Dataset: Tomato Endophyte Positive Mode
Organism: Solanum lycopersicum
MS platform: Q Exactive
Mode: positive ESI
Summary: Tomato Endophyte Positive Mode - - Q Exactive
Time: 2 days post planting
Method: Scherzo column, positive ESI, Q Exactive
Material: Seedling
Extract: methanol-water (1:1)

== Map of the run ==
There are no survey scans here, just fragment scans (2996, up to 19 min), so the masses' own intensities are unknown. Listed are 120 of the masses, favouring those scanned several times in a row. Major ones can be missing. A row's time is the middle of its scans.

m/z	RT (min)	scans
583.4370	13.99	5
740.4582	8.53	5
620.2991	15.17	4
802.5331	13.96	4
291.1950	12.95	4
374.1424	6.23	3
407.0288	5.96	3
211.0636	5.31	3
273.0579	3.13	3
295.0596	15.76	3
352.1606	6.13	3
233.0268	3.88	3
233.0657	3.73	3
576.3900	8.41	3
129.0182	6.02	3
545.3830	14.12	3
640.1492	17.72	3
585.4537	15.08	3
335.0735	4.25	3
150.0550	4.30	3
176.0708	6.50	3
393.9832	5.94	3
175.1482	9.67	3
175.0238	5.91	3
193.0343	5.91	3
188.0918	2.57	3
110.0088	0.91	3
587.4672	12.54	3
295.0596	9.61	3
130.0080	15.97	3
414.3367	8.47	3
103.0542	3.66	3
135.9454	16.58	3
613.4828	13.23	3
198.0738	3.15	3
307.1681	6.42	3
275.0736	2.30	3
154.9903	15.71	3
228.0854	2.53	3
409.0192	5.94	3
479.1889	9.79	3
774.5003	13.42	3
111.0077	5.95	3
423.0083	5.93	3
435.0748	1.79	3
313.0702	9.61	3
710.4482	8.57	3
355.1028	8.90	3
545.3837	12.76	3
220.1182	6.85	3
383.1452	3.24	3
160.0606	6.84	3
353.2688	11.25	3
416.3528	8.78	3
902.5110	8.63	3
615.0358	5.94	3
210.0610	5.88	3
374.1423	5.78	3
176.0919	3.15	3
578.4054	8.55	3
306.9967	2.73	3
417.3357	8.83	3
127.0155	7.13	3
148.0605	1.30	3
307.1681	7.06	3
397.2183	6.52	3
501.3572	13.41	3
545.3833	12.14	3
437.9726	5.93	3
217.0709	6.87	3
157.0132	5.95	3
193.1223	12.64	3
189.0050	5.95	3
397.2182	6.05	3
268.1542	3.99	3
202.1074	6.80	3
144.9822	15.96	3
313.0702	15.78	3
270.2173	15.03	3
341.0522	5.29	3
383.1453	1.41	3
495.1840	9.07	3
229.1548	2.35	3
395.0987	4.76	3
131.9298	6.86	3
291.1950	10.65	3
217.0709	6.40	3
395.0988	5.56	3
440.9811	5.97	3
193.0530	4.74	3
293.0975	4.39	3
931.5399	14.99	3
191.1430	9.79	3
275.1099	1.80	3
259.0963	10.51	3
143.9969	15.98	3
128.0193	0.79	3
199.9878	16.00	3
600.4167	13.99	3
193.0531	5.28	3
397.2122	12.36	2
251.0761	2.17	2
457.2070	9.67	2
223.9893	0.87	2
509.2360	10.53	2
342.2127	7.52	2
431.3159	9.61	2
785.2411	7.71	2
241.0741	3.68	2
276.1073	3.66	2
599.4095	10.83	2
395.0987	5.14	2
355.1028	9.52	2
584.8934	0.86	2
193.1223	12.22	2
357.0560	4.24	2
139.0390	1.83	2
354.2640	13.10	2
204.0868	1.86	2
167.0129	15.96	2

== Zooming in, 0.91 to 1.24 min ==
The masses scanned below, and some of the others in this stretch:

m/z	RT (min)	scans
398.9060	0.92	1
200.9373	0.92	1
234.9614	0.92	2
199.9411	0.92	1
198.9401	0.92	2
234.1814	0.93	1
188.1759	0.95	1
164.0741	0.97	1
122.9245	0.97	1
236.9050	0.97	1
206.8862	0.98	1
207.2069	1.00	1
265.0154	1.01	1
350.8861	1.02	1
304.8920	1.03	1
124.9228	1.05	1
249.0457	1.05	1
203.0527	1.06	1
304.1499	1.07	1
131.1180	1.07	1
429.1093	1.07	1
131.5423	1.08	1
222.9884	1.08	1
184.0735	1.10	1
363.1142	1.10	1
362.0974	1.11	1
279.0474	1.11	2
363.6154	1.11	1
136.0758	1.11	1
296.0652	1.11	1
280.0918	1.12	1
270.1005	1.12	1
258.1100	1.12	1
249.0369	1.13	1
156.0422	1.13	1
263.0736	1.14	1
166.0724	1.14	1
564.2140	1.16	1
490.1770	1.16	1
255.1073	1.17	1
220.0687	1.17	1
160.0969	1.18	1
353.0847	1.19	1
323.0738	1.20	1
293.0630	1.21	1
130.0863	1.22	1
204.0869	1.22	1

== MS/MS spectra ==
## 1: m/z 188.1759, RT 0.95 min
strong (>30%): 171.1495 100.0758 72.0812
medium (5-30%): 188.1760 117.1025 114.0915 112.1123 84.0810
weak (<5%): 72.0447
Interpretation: Neutral formula C9H21N3O ([M+H]+); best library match N1-Acetylspermidine, SMILES CC(=O)NCCCNCCCCN. (Organic acids and derivatives > Carboximidic acids and derivatives).
Peak assignments: 188.1760 = precursor | 171.1495 = C9H19N2O+ | 117.1025 = C5H13N2O+ (*NCCCNC(C)=O) | 114.0915 = C6H12NO+ | 112.1123 = C7H14N+ | 100.0758 = C5H10NO+ (*CCCNC(C)=O) | 84.0810 = C5H10N+ | 72.0812 = C4H10N+ (*CCCCN) | 72.0447 = C3H6NO+

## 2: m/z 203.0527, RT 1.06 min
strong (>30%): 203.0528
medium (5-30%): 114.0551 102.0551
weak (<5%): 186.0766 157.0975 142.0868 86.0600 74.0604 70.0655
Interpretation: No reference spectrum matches. Formula: undetermined.

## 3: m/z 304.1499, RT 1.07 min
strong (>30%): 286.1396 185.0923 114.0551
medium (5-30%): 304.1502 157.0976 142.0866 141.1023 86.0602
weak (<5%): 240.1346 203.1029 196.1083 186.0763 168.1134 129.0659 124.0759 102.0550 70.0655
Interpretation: Likely Nicotianamine, NC(CCNC(CCN1CCC1C(=O)O)C(=O)O)C(=O)O (C12H21N3O6, [M+H]+). Confidence 0.76. Class: Carboxylic acids and derivatives.
Peak assignments: 304.1502 = precursor | 286.1396 = C12H20N3O5+ | 240.1346 = C11H18N3O3+ | 196.1083 = C9H14N3O2+ | 186.0763 = C8H12NO4+ (*C(CCN1CCC1C(=O)O)C(=O)O) | 185.0923 = C8H13N2O3+ | 157.0976 = C7H13N2O2+ | 142.0866 = C7H12NO2+ | 141.1023 = C7H13N2O+ | 124.0759 = C7H10NO+ | 114.0551 = C5H8NO2+ (*CN1CCC1C(=O)O) | 102.0550 = C4H8NO2+ | 86.0602 = C4H8NO+ | 70.0655 = C4H8N+
Chance of each structure for C12H21N3O6 [M+H]+: 76% Nicotianamine, NC(CCNC(CCN1CCC1C(=O)O)C(=O)O)C(=O)O | 24% other

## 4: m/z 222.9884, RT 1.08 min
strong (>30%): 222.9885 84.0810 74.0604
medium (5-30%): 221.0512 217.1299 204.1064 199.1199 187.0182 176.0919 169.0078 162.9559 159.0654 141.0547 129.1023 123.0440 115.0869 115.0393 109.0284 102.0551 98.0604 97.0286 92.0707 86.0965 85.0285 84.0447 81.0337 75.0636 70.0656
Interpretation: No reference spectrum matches. Formula: undetermined.

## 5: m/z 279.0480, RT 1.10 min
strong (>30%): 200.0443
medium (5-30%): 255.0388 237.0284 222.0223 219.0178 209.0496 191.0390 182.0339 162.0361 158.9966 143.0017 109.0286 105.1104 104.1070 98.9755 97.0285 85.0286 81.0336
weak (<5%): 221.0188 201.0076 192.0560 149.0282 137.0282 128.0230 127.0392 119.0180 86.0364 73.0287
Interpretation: Ion formula probably C11H12NaO7+. This ion alone may not settle the call. Confidence 0.53.
Peak assignments: 200.0443 = C10H9NaO3+• | 127.0392 = C6H7O3+ | 109.0286 = C6H5O2+ | 97.0285 = C5H5O2+ | 85.0286 = C4H5O2+ | 81.0336 = C5H5O+

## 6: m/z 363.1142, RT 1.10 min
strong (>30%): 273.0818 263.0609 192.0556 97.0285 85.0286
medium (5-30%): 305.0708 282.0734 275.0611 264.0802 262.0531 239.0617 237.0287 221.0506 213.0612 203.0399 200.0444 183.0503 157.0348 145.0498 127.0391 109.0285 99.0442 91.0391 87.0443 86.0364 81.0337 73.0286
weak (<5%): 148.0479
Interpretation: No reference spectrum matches. Formula: undetermined. Precursor loses C6H12O6 to 183.0503. Fragments with one fitting formula: 145.0498 C6H9O4+, 127.0391 C6H7O3+, 109.0285 C6H5O2+, 99.0442 C5H7O2+, 97.0285 C5H5O2+, 91.0391 C3H7O3+, 87.0443 C4H7O2+, 85.0286 C4H5O2+, 81.0337 C5H5O+, 73.0286 C3H5O2+.

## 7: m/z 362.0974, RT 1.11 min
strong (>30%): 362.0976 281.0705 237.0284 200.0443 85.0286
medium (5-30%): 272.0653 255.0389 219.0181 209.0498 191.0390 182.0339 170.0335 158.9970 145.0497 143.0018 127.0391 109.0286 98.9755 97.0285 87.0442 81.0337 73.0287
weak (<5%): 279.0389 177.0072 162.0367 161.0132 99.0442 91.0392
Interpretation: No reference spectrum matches. Formula: undetermined. Precursor loses C6H10O5 to 200.0443. Fragments with one fitting formula: 145.0497 C6H9O4+, 127.0391 C6H7O3+, 109.0286 C6H5O2+, 97.0285 C5H5O2+, 87.0442 C4H7O2+, 85.0286 C4H5O2+, 81.0337 C5H5O+, 73.0287 C3H5O2+.

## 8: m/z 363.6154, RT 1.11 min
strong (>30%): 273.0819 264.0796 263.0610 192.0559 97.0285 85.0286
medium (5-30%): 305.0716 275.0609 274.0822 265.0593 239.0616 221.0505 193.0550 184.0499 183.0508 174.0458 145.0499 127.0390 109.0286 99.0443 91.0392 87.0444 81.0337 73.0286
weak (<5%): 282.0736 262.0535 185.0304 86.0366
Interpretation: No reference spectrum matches. Formula: undetermined. Fragments with one fitting formula: 145.0499 C6H9O4+, 127.0390 C6H7O3+, 109.0286 C6H5O2+, 99.0443 C5H7O2+, 97.0285 C5H5O2+, 91.0392 C3H7O3+, 87.0444 C4H7O2+, 85.0286 C4H5O2+, 81.0337 C5H5O+, 73.0286 C3H5O2+.

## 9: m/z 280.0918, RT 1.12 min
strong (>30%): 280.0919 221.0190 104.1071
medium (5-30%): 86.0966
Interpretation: Best structure, with high confidence: Glycero-3-phosphocholine, C[N+](C)(C)CCOP(=O)([O-])OCC(O)CO (C8H20NO6P, [M+Na]+). Confidence 0.98. Class: Glycerophospholipids.
Peak assignments: 280.0919 = precursor | 221.0190 = C5H11NaO6P+ (*CCOP(=O)([O-])OCC(O)CO) | 104.1071 = C5H14NO+ choline | 86.0966 = C5H12N+
Chance of each structure for C8H20NO6P [M+Na]+: 98% Glycero-3-phosphocholine, C[N+](C)(C)CCOP(=O)([O-])OCC(O)CO | 2% other

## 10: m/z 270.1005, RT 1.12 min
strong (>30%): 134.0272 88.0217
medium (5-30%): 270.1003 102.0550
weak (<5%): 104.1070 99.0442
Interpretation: Likely formula C9H19NO6S ([M+H]+, ion C9H20NO6S+). Confidence 0.99. Class: Carboxylic acids and derivatives.
Peak assignments: 270.1003 = precursor | 134.0272 = C4H8NO2S+ | 102.0550 = C4H8NO2+ | 88.0217 = C3H6NS+
Chance of each structure for C9H19NO6S [M+H]+: 18% NC(CCSCC(O)C(O)C(O)CO)C(=O)O (in silico) | 82% other

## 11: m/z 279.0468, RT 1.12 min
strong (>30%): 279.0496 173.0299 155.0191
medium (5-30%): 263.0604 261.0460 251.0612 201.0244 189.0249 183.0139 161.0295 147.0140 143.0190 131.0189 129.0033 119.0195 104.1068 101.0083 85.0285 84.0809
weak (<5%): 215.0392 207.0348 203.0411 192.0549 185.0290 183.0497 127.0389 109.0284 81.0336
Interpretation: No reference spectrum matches. Formula: undetermined. Fragments with one fitting formula: 127.0389 C6H7O3+, 109.0284 C6H5O2+, 85.0285 C4H5O2+, 81.0336 C5H5O+.

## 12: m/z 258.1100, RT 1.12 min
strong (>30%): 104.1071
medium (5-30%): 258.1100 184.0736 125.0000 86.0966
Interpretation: Elutes with scan 9, and the two masses fit one molecule, C8H20NO6P, as [M+Na]+ there and [M+H]+ here. From this scan alone: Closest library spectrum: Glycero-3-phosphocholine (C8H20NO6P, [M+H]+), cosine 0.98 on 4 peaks; too weak to name it. Candidate ion formulas, none certain: C8H21NO6P+, score 0.71; C10H21KNO4+, score 0.10; C13H17NNaO3+, score 0.08. Assuming C8H21NO6P+: peaks explained: 184.0736 C5H15NO4P+, 125.0000 C2H6O4P+, 104.1071 C5H14NO+, 86.0966 C5H12N+.

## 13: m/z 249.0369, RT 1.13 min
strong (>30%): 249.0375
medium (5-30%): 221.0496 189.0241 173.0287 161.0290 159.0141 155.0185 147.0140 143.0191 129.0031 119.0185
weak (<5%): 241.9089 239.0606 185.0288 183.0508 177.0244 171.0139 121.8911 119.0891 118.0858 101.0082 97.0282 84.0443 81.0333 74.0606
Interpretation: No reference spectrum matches. Formula: undetermined. Fragments with one fitting formula: 97.0282 C5H5O2+, 84.0443 C4H6NO+, 81.0333 C5H5O+.

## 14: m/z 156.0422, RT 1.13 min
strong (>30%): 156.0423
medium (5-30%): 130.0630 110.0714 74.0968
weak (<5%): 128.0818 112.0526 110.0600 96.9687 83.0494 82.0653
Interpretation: Ion formula probably C5H11KNO2+. This ion alone may not settle the call.

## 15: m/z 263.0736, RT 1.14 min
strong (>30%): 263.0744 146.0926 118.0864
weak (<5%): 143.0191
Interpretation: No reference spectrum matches. Formula: undetermined.

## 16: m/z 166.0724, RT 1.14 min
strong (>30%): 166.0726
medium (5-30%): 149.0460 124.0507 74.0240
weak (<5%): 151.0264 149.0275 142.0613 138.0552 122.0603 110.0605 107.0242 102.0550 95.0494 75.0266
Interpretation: Likely formula C6H7N5O ([M+H]+, ion C6H8N5O+).

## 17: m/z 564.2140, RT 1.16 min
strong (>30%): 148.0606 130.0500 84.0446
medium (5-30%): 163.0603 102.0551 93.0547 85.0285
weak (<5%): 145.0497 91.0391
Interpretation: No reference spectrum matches. Formula: undetermined. Fragments with one fitting formula: 163.0603 C6H11O5+, 148.0606 C5H10NO4+, 130.0500 C5H8NO3+, 102.0551 C4H8NO2+, 93.0547 C3H9O3+, 85.0285 C4H5O2+, 84.0446 C4H6NO+. Commonly read as 84.0446 (glutamate or glutamine fragment), though other structures fit.

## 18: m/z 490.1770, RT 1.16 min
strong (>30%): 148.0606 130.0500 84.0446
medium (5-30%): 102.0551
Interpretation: Likely magnesium adduct ion: MgC17H30N4O11+. Confidence 0.56.

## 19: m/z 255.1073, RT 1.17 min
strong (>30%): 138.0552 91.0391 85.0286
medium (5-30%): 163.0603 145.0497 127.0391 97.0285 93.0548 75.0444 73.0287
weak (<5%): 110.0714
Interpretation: Composition C9H19O8+; not identified further. Confidence 1.00. Class: Glycerolipids.
Peak assignments: 163.0603 = C6H11O5+ | 145.0497 = C6H9O4+ | 127.0391 = C6H7O3+ | 97.0285 = C5H5O2+ | 93.0548 = C3H9O3+ | 91.0391 = C3H7O3+ | 85.0286 = C4H5O2+ | 75.0444 = C3H7O2+ | 73.0287 = C3H5O2+

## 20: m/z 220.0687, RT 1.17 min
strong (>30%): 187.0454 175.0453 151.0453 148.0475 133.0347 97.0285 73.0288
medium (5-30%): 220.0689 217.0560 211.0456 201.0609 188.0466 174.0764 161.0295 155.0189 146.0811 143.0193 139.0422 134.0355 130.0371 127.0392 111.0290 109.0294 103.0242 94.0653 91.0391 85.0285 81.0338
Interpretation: [M+Na]+ of C8H11N3O3; best candidate, uncertain: N-Acetylhistidine, CC(=O)NC(Cc1cnc[nH]1)C(=O)O. This ion alone may not settle the call. Confidence 0.56.
Peak assignments: 220.0689 = precursor | 148.0475 = C5H7N3NaO+ | 130.0371 = C5H5N3Na+ | 127.0392 = C6H7O3+ | 109.0294 = C6H5O2+ | 97.0285 = C5H5O2+ | 94.0653 = C6H8N+ | 91.0391 = C3H7O3+ | 85.0285 = C4H5O2+ | 81.0338 = C5H5O+ | 73.0288 = C3H5O2+

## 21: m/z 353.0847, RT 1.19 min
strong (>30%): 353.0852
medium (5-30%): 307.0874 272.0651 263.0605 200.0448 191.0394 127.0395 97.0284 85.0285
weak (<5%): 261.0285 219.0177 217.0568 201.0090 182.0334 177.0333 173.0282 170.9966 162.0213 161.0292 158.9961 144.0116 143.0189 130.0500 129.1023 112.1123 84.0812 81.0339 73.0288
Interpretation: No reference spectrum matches. Formula: undetermined. Fragments with one fitting formula: 130.0500 C5H8NO3+, 129.1023 C6H13N2O+, 127.0395 C6H7O3+, 112.1123 C7H14N+, 97.0284 C5H5O2+, 85.0285 C4H5O2+, 84.0812 C5H10N+, 81.0339 C5H5O+, 73.0288 C3H5O2+.

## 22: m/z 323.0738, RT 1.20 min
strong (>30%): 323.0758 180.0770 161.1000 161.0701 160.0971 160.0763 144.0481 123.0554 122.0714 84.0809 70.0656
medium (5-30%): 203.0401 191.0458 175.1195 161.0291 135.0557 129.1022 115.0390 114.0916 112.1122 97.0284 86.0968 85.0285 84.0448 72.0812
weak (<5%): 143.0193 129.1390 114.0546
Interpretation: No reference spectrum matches. Formula: undetermined. Fragments with one fitting formula: 160.0971 C7H14NO3+, 129.1022 C6H13N2O+, 123.0554 C6H7N2O+, 122.0714 C6H8N3+, 115.0390 C5H7O3+, 114.0916 C6H12NO+, 112.1122 C7H14N+, 97.0284 C5H5O2+, 86.0968 C5H12N+, 85.0285 C4H5O2+, 84.0809 C5H10N+, 84.0448 C4H6NO+, 72.0812 C4H10N+, 70.0656 C4H8N+. Commonly read as 86.0968 (leucine or isoleucine immonium), 84.0809 (lysine or pipecolate immonium), 70.0656 (proline immonium), though other structures fit.

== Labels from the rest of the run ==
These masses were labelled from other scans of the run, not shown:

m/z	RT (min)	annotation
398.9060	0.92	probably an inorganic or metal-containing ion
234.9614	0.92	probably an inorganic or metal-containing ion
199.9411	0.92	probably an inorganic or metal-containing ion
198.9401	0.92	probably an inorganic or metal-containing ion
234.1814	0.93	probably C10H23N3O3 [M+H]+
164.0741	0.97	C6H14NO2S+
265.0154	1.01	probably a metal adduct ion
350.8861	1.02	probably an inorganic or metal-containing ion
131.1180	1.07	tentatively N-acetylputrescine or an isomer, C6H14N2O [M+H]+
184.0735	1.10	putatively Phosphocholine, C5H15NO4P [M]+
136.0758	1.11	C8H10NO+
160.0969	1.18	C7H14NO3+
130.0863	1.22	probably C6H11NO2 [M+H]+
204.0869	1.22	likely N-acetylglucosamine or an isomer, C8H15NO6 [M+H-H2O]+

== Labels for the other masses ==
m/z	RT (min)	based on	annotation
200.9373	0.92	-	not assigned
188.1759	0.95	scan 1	putatively N1-Acetylspermidine, C9H21N3O [M+H]+
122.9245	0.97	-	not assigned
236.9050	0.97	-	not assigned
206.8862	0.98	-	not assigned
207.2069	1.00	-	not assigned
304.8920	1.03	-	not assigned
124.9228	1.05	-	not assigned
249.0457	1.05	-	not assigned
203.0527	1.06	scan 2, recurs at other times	not assigned (perhaps background, or a peak's tail)
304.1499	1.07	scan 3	likely Nicotianamine, C12H21N3O6 [M+H]+
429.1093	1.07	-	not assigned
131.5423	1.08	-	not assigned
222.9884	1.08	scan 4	not assigned
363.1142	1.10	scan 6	not assigned
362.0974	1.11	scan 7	not assigned
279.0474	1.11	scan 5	tentatively C11H12NaO7+
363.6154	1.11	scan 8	not assigned
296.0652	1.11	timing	probably [M+K]+ of the molecule that gives 280.0918 (Glycero-3-phosphocholine)
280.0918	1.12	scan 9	Glycero-3-phosphocholine, C8H20NO6P [M+Na]+
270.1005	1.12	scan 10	probably C9H19NO6S [M+H]+
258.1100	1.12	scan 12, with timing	probably [M+H]+ of the molecule that gives 280.0918 (Glycero-3-phosphocholine)
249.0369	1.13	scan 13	not assigned
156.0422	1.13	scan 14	tentatively C5H11KNO2+
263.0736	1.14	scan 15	not assigned
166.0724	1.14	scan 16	probably C6H7N5O [M+H]+
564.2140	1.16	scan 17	not assigned
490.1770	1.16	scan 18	probably a magnesium adduct ion
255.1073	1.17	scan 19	C9H19O8+
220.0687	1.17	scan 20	tentatively N-Acetylhistidine, C8H11N3O3 [M+Na]+
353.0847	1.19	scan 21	not assigned
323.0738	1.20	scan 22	not assigned
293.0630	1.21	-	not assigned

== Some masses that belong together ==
- At 1.12 min, 3 masses probably come from one molecule, Glycero-3-phosphocholine (C8H20NO6P): 280.0918 [M+Na]+, 258.1100 [M+H]+ and 296.0652 [M+K]+.